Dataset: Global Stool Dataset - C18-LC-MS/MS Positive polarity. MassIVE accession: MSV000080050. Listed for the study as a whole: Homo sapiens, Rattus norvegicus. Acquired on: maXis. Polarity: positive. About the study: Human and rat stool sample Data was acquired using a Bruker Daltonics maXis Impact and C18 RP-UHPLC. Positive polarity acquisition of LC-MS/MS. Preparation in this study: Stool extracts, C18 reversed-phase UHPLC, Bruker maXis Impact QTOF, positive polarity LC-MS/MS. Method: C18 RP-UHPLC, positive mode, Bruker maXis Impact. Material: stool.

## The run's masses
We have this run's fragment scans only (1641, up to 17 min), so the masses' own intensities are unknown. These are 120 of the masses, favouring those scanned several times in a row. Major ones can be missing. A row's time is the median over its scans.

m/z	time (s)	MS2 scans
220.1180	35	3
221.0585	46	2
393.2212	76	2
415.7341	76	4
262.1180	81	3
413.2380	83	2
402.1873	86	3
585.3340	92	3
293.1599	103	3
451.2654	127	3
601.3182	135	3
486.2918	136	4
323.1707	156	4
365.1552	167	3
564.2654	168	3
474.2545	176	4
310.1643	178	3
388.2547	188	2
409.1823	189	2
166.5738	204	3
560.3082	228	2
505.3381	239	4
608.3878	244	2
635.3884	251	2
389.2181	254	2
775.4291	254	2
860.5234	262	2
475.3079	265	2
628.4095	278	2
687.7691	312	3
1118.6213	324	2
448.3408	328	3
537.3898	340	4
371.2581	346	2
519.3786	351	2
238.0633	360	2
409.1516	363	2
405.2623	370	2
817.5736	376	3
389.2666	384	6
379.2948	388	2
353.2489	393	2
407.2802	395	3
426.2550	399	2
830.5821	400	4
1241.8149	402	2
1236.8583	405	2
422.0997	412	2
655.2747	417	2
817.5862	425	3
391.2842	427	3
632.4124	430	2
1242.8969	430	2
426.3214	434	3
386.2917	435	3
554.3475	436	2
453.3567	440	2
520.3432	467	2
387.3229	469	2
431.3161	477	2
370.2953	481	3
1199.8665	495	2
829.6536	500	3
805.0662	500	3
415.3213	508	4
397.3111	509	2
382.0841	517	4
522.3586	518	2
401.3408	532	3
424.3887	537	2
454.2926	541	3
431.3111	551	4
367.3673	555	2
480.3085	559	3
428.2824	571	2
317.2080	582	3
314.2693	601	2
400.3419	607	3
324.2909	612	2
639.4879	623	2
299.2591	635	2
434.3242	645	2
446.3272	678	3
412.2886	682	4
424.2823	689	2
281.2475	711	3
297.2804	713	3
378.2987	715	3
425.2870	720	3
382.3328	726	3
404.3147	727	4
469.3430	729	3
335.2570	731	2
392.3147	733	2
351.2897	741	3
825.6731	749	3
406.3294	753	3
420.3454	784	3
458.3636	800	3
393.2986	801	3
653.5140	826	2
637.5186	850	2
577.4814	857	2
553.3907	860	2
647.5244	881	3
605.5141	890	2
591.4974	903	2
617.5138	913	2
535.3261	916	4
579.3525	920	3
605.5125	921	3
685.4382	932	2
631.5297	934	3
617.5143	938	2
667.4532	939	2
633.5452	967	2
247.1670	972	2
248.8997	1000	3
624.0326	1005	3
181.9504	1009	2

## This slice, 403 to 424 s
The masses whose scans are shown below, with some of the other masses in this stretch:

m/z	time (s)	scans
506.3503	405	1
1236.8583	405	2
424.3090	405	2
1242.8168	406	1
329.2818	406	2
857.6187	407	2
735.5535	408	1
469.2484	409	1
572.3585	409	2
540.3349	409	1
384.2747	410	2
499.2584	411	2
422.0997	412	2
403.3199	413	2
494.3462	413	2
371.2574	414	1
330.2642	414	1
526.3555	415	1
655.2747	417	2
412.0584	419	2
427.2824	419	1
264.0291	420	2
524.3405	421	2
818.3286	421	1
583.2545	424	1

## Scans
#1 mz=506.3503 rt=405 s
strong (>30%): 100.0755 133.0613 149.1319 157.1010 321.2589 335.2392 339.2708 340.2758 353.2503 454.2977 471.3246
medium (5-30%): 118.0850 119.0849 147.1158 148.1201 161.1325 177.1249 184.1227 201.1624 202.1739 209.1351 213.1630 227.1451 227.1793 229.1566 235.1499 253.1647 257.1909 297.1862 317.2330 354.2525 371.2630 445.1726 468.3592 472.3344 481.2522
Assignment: Fragments with one fitting formula: 161.1325 C12H17+, 157.1010 C12H13+, 118.0850 C5H12NO2+.

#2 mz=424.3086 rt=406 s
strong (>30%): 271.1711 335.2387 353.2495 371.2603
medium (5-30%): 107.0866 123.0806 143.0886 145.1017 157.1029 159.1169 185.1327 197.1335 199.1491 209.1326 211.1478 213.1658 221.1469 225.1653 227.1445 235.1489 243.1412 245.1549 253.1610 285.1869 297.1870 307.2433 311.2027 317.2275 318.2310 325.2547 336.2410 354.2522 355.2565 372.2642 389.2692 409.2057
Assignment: [M+NH4]+ of C24H38O5; best candidate, uncertain: 7-Ketodeoxycholic acid, CC(CCC(=O)O)C1CCC2C3C(=O)CC4CC(O)CCC4(C)C3CC(O)C12C. (p = 0.65). Likely class: Steroids and steroid derivatives.
Structure candidates for C24H38O5 [M+NH4]+, most likely first: 7-Ketodeoxycholic acid, CC(CCC(=O)O)C1CCC2C3C(=O)CC4CC(O)CCC4(C)C3CC(O)C12C 65%; other 35%
Peak assignments: 107.0866 = C8H11+; 123.0806 = C8H11O+; 145.1017 = C11H13+; 159.1169 = C12H15+; 185.1327 = C14H17+; 197.1335 = C15H17+; 199.1491 = C15H19+; 209.1326 = C16H17+; 211.1478 = C16H19+; 225.1653 = C17H21+; 227.1445 = C16H19O+; 307.2433 = C23H31+; 311.2027 = C21H27O2+; 325.2547 = C23H33O+; 335.2387 = C24H31O+; 353.2495 = C24H33O2+; 371.2603 = C24H35O3+ loss of 2 H2O + NH3; 389.2692 = C24H37O4+ loss of H2O + NH3

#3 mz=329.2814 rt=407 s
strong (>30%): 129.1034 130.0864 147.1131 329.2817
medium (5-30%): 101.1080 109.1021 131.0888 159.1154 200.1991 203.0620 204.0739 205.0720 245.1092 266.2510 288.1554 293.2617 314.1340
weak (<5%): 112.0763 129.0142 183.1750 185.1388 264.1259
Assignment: Likely Lys-C12:0, CCCCCCCCCCCC(=O)NC(CCCCN)C(=O)O or a close isomer (C18H36N2O3, [M+H]+). (p = 0.87). Likely class: Carboxylic acids and derivatives.
Structure candidates for C18H36N2O3 [M+H]+, most likely first: Lys-C12:0, CCCCCCCCCCCC(=O)NC(CCCCN)C(=O)O 49%; other 51%
Peak assignments: 101.1080 = C5H13N2+; 109.1021 = C8H13+; 112.0763 = C6H10NO+; 129.1034 = C6H13N2O+; 130.0864 = C6H12NO2+ loss of C12H25NO; 147.1131 = C6H15N2O2+ loss of C12H22O; 159.1154 = C12H15+; 183.1750 = C12H23O+ loss of C6H14N2O2; 200.1991 = C12H26NO+ loss of C6H11NO2; 329.2817 = C18H37N2O3+ (precursor)

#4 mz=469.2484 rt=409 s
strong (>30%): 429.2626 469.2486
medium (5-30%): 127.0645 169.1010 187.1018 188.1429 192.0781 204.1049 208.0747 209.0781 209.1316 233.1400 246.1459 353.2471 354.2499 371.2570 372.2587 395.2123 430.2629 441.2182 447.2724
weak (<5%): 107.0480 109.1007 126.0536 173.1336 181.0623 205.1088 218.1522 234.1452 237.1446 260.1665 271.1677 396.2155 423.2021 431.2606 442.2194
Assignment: Neutral losses: C2H4 to 441.2182. Fragments with one fitting formula: 169.1010 C13H13+.

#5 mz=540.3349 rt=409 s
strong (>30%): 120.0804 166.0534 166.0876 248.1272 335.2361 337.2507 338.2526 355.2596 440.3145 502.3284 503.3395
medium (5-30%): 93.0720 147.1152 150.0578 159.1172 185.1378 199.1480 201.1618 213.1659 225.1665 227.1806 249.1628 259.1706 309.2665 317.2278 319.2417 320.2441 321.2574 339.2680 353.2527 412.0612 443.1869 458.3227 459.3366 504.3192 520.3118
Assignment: Tentative composition C29H50NO6S+. (p = 0.53). Likely class: Steroids and steroid derivatives.
Peak assignments: 120.0804 = C8H10N+; 147.1152 = C11H15+; 150.0578 = C5H12NO2S+; 159.1172 = C12H15+; 166.0534 = C5H12NO3S+; 199.1480 = C15H19+; 201.1618 = C15H21+; 213.1659 = C13H25S+; 225.1665 = C14H25S+; 248.1272 = C14H18NO3+; 249.1628 = C19H21+; 317.2278 = C21H33S+; 320.2441 = C16H34NO5+; 353.2527 = C21H37O2S+ loss of C8H13NO4; 355.2596 = C24H35O2+; 440.3145 = C28H42NO3+; 458.3227 = C28H44NO4+

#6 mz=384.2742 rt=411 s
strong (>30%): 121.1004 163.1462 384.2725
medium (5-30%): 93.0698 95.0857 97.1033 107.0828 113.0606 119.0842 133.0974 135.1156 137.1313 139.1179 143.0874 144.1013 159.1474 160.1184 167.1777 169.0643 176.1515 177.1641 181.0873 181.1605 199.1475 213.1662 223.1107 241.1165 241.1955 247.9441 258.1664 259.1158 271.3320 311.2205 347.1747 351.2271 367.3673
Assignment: Tentative composition C21H38NO5+.

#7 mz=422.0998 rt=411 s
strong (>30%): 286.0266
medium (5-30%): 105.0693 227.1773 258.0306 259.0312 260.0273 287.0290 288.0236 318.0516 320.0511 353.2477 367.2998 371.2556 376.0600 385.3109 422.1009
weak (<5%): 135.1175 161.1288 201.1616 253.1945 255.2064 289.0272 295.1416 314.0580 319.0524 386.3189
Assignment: Likely O-Des[2-aminoethyl]-O-carboxymethyl dehydroamlodipine, CCOC(=O)c1c(COCC(=O)O)nc(C)c(C(=O)OC)c1-c1ccccc1Cl (C20H20ClNO7, [M+H]+). (p = 0.83). Likely class: Benzene and substituted derivatives.
Structure candidates for C20H20ClNO7 [M+H]+, most likely first: O-Des[2-aminoethyl]-O-carboxymethyl dehydroamlodipine, CCOC(=O)c1c(COCC(=O)O)nc(C)c(C(=O)OC)c1-c1ccccc1Cl 83%; other 17%
Peak assignments: 105.0693 = C8H9+; 135.1175 = C10H15+; 258.0306 = C14H9ClNO2+ loss of C6H12O5; 286.0266 = C15H9ClNO3+ loss of C5H12O4; 314.0580 = C17H13ClNO3+ loss of C3H8O4; 318.0516 = C16H13ClNO4+ loss of C4H8O3; 320.0511 = C12H15ClNO7+ loss of C8H6; 376.0600 = C18H15ClNO6+ loss of C2H6O; 422.1009 = C20H21ClNO7+ (precursor)

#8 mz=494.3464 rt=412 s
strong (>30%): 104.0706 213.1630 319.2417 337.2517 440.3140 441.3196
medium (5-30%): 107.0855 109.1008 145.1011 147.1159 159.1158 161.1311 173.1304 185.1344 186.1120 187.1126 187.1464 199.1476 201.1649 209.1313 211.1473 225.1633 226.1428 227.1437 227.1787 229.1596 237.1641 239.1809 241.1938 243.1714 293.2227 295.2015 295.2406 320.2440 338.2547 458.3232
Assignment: Tentatively CCOC(=O)CNC(=O)CCC(C)C1CCC2C3C(O)CC4CC(O)CCC4(C)C3CC(O)C12C or a related isomer (C28H47NO6, [M+H]+). (p = 0.52). Likely class: Steroids and steroid derivatives.
Structure candidates for C28H47NO6 [M+H]+, most likely first: CCOC(=O)CNC(=O)CCC(C)C1CCC2C3C(O)CC4CC(O)CCC4(C)C3CC(O)C12C 26%; other 74%
Peak assignments: 104.0706 = C4H10NO2+; 107.0855 = C8H11+; 109.1008 = C8H13+; 145.1011 = C11H13+; 147.1159 = C11H15+; 159.1158 = C12H15+; 161.1311 = C12H17+; 186.1120 = C9H16NO3+; 187.1126 = C13H15O+; 187.1464 = C14H19+; 199.1476 = C15H19+; 201.1649 = C15H21+; 209.1313 = C16H17+; 211.1473 = C16H19+; 213.1630 = C16H21+; 225.1633 = C17H21+; 226.1428 = C12H20NO3+; 227.1437 = C16H19O+; 227.1787 = C17H23+; 229.1596 = C16H21O+; 237.1641 = C18H21+; 239.1809 = C18H23+; 241.1938 = C18H25+; 440.3140 = C28H42NO3+ loss of 3 H2O; 458.3232 = C28H44NO4+ loss of 2 H2O

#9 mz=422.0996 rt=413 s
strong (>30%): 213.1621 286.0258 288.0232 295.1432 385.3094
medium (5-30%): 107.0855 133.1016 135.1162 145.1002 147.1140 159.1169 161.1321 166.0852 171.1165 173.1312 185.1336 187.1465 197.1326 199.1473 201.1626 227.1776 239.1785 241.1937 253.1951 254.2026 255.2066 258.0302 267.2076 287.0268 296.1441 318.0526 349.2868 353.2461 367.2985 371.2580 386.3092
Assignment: Likely O-Des[2-aminoethyl]-O-carboxymethyl dehydroamlodipine, CCOC(=O)c1c(COCC(=O)O)nc(C)c(C(=O)OC)c1-c1ccccc1Cl (C20H20ClNO7, [M+H]+).

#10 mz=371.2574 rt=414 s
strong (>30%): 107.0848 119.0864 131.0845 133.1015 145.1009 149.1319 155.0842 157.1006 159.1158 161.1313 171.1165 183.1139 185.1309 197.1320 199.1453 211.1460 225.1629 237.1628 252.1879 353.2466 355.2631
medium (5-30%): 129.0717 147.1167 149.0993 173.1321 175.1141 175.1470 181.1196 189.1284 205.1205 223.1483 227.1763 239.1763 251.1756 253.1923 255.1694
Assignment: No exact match. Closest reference: 1beta,3alpha,7alpha-Trihydroxy-5beta-cholan-24-oic Acid, CC(CCC(=O)O)C1CCC2C3C(O)CC4CC(O)CC(O)C4(C)C3CCC12C ([M+H-2H2O]+ 373.2737), shifted by -2.0157 (-H2). That gives C24H35O3+. The scaffold is a hypothesis.
Peak assignments: 107.0848 = C8H11+; 119.0864 = C9H11+; 131.0845 = C10H11+; 133.1015 = C10H13+; 145.1009 = C11H13+; 147.1167 = C11H15+; 149.1319 = C11H17+; 155.0842 = C12H11+; 157.1006 = C12H13+; 159.1158 = C12H15+; 161.1313 = C12H17+; 171.1165 = C13H15+; 173.1321 = C13H17+ loss of C11H18O3; 175.1470 = C13H19+ loss of C11H16O3; 185.1309 = C14H17+ loss of C10H18O3; 189.1284 = C13H17O+ loss of C11H18O2; 197.1320 = C15H17+ loss of C9H18O3; 205.1205 = C13H17O2+ loss of C11H18O; 211.1460 = C16H19+ loss of C8H16O3; 225.1629 = C17H21+ loss of C7H14O3; 237.1628 = C18H21+ loss of C6H14O3; 353.2466 = C24H33O2+ loss of H2O

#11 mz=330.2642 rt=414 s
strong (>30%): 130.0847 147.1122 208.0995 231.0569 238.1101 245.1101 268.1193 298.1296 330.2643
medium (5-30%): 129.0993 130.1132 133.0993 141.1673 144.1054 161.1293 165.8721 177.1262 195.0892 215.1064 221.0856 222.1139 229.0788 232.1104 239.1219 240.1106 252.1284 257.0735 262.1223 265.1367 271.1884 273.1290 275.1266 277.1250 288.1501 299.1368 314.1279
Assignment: Tentative composition C18H36NO4+. Much of the strong signal is not assigned to this ion.

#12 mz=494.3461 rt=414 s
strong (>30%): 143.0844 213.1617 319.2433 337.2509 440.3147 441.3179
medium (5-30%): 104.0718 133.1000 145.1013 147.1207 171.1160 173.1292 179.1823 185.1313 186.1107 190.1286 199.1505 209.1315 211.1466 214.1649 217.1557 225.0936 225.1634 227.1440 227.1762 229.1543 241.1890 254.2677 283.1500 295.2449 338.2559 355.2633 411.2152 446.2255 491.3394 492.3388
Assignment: Tentative composition C28H48NO6+. Much of the strong signal is not assigned to this ion.

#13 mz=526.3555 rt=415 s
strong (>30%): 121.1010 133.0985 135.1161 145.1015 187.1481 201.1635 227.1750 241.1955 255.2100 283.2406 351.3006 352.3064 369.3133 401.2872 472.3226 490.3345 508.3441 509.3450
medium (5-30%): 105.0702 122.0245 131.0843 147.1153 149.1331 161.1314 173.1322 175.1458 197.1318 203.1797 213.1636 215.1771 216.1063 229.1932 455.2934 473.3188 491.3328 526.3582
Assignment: Ion C29H52NO5S+, likely [M+H]+ of C29H51NO5S; structure open. (p = 0.95). Likely class: Steroids and steroid derivatives.
Peak assignments: 105.0702 = C8H9+; 121.1010 = C9H13+; 122.0245 = C6H4NO2+; 131.0843 = C10H11+; 135.1161 = C10H15+; 145.1015 = C11H13+; 147.1153 = C11H15+; 149.1331 = C11H17+; 161.1314 = C12H17+; 173.1322 = C13H17+; 187.1481 = C14H19+; 197.1318 = C15H17+; 201.1635 = C15H21+; 203.1797 = C15H23+; 213.1636 = C16H21+; 216.1063 = C10H18NO2S+; 229.1932 = C17H25+; 241.1955 = C18H25+; 255.2100 = C19H27+; 283.2406 = C21H31+; 369.3133 = C26H41O+; 401.2872 = C26H41OS+; 455.2934 = C29H43O2S+; 472.3226 = C29H46NO2S+ loss of 3 H2O; 490.3345 = C29H48NO3S+ loss of 2 H2O; 508.3441 = C29H50NO4S+ loss of H2O; 526.3582 = C29H52NO5S+ (precursor)

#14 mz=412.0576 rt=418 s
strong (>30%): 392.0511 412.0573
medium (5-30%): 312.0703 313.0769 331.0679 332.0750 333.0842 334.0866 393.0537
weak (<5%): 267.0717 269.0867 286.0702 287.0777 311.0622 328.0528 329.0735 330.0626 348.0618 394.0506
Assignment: Likely Carboxylic acid celecoxib, NS(=O)(=O)c1ccc(-n2nc(C(F)(F)F)cc2-c2ccc(C(=O)O)cc2)cc1 (C17H12F3N3O4S, [M+H]+). (p = 0.82). Likely class: Azoles.
Structure candidates for C17H12F3N3O4S [M+H]+, most likely first: Carboxylic acid celecoxib, NS(=O)(=O)c1ccc(-n2nc(C(F)(F)F)cc2-c2ccc(C(=O)O)cc2)cc1 82%; other 18%
Peak assignments: 269.0867 = C16H11F2N2+ loss of CH2FNO4S; 287.0777 = C16H10F3N2+ loss of CH3NO4S; 332.0750 = C17H12F2NO4+ loss of HFN2S; 333.0842 = C17H12F3N2O2+ (piece *c1ccc(-n2nc(C(F)(F)F)cc2-c2ccc(C(=O)O)cc2)cc1); 392.0511 = C17H12F2N3O4S+ loss of HF; 412.0573 = C17H13F3N3O4S+ (precursor)

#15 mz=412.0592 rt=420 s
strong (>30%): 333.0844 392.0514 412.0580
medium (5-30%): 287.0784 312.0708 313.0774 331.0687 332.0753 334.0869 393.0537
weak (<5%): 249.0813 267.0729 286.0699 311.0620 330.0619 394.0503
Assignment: Likely Carboxylic acid celecoxib, NS(=O)(=O)c1ccc(-n2nc(C(F)(F)F)cc2-c2ccc(C(=O)O)cc2)cc1 (C17H12F3N3O4S, [M+H]+). (p = 0.82). Likely class: Azoles.
Structure candidates for C17H12F3N3O4S [M+H]+, most likely first: Carboxylic acid celecoxib, NS(=O)(=O)c1ccc(-n2nc(C(F)(F)F)cc2-c2ccc(C(=O)O)cc2)cc1 82%; other 18%
Peak assignments: 287.0784 = C16H10F3N2+ loss of CH3NO4S; 333.0844 = C17H12F3N2O2+ (piece *c1ccc(-n2nc(C(F)(F)F)cc2-c2ccc(C(=O)O)cc2)cc1); 392.0514 = C17H12F2N3O4S+ loss of HF; 412.0580 = C17H13F3N3O4S+ (precursor)

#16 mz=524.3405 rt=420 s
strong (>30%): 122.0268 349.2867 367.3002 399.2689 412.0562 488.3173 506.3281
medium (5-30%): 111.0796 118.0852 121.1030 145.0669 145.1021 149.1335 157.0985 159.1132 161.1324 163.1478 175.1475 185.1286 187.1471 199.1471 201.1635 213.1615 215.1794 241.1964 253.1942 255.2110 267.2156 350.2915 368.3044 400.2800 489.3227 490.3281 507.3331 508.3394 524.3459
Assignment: Ion C29H50NO5S+, likely [M+H]+ of C29H49NO5S; structure open. (p = 0.80). Likely class: Steroids and steroid derivatives.
Peak assignments: 111.0796 = C7H11O+; 118.0852 = C5H12NO2+; 122.0268 = C3H8NO2S+; 145.0669 = C7H13OS+; 145.1021 = C11H13+; 149.1335 = C11H17+; 161.1324 = C12H17+; 163.1478 = C12H19+; 175.1475 = C13H19+; 187.1471 = C14H19+; 199.1471 = C15H19+; 201.1635 = C15H21+; 215.1794 = C16H23+; 253.1942 = C19H25+; 255.2110 = C19H27+; 267.2156 = C17H31S+; 349.2867 = C26H37+; 399.2689 = C26H39OS+; 488.3173 = C29H46NO3S+ loss of 2 H2O; 506.3281 = C29H48NO4S+ loss of H2O; 524.3459 = C29H50NO5S+ (precursor)

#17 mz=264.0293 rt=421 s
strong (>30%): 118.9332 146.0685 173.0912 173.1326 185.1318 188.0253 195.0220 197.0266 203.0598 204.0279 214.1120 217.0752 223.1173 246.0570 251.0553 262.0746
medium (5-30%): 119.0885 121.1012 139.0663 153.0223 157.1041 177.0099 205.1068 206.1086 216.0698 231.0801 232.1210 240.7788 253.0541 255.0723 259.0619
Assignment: Not annotated.

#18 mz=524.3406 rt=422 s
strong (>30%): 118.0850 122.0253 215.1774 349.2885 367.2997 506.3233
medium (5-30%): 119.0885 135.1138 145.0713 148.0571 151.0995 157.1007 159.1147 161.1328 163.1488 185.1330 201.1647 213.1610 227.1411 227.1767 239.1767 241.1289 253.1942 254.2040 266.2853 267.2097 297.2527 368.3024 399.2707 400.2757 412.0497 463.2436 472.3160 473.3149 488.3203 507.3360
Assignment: Ion C29H50NO5S+, likely [M+H]+ of C29H49NO5S; structure open. (p = 0.77). Likely class: Steroids and steroid derivatives.
Peak assignments: 118.0850 = C5H12NO2+; 157.1007 = C12H13+; 161.1328 = C12H17+; 163.1488 = C12H19+; 185.1330 = C14H17+; 201.1647 = C15H21+; 215.1774 = C16H23+; 227.1411 = C16H19O+; 253.1942 = C19H25+; 266.2853 = C18H36N+; 267.2097 = C20H27+; 349.2885 = C26H37+; 399.2707 = C26H39OS+; 488.3203 = C29H46NO3S+ loss of 2 H2O

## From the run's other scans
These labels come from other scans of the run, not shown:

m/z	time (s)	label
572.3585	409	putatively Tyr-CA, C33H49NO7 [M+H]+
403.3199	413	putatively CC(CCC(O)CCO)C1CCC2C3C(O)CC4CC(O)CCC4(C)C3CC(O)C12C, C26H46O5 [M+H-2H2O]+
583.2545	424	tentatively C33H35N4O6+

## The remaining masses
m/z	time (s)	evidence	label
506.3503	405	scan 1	unlabelled
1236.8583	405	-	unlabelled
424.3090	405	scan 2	tentatively 7-Ketodeoxycholic acid, C24H38O5 [M+NH4]+
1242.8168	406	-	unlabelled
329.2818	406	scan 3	likely Lys-C12:0 or an isomer, C18H36N2O3 [M+H]+
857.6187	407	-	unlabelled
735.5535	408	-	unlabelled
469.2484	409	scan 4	unlabelled
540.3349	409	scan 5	tentatively C29H50NO6S+
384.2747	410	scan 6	tentatively C21H38NO5+
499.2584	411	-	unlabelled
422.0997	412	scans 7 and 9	likely O-Des[2-aminoethyl]-O-carboxymethyl dehydroamlodipine, C20H20ClNO7 [M+H]+
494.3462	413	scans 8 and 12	tentatively CCOC(=O)CNC(=O)CCC(C)C1CCC2C3C(O)CC4CC(O)CCC4(C)C3CC(O)C12C or an isomer, C28H47NO6 [M+H]+
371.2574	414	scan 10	C24H35O3+
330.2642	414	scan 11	tentatively C18H36NO4+ (the spectrum may be mixed)
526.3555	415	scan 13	probably C29H51NO5S [M+H]+
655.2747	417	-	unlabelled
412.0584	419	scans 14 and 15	likely Carboxylic acid celecoxib, C17H12F3N3O4S [M+H]+
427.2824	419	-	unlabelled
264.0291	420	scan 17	unlabelled
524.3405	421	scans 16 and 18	probably C29H49NO5S [M+H]+
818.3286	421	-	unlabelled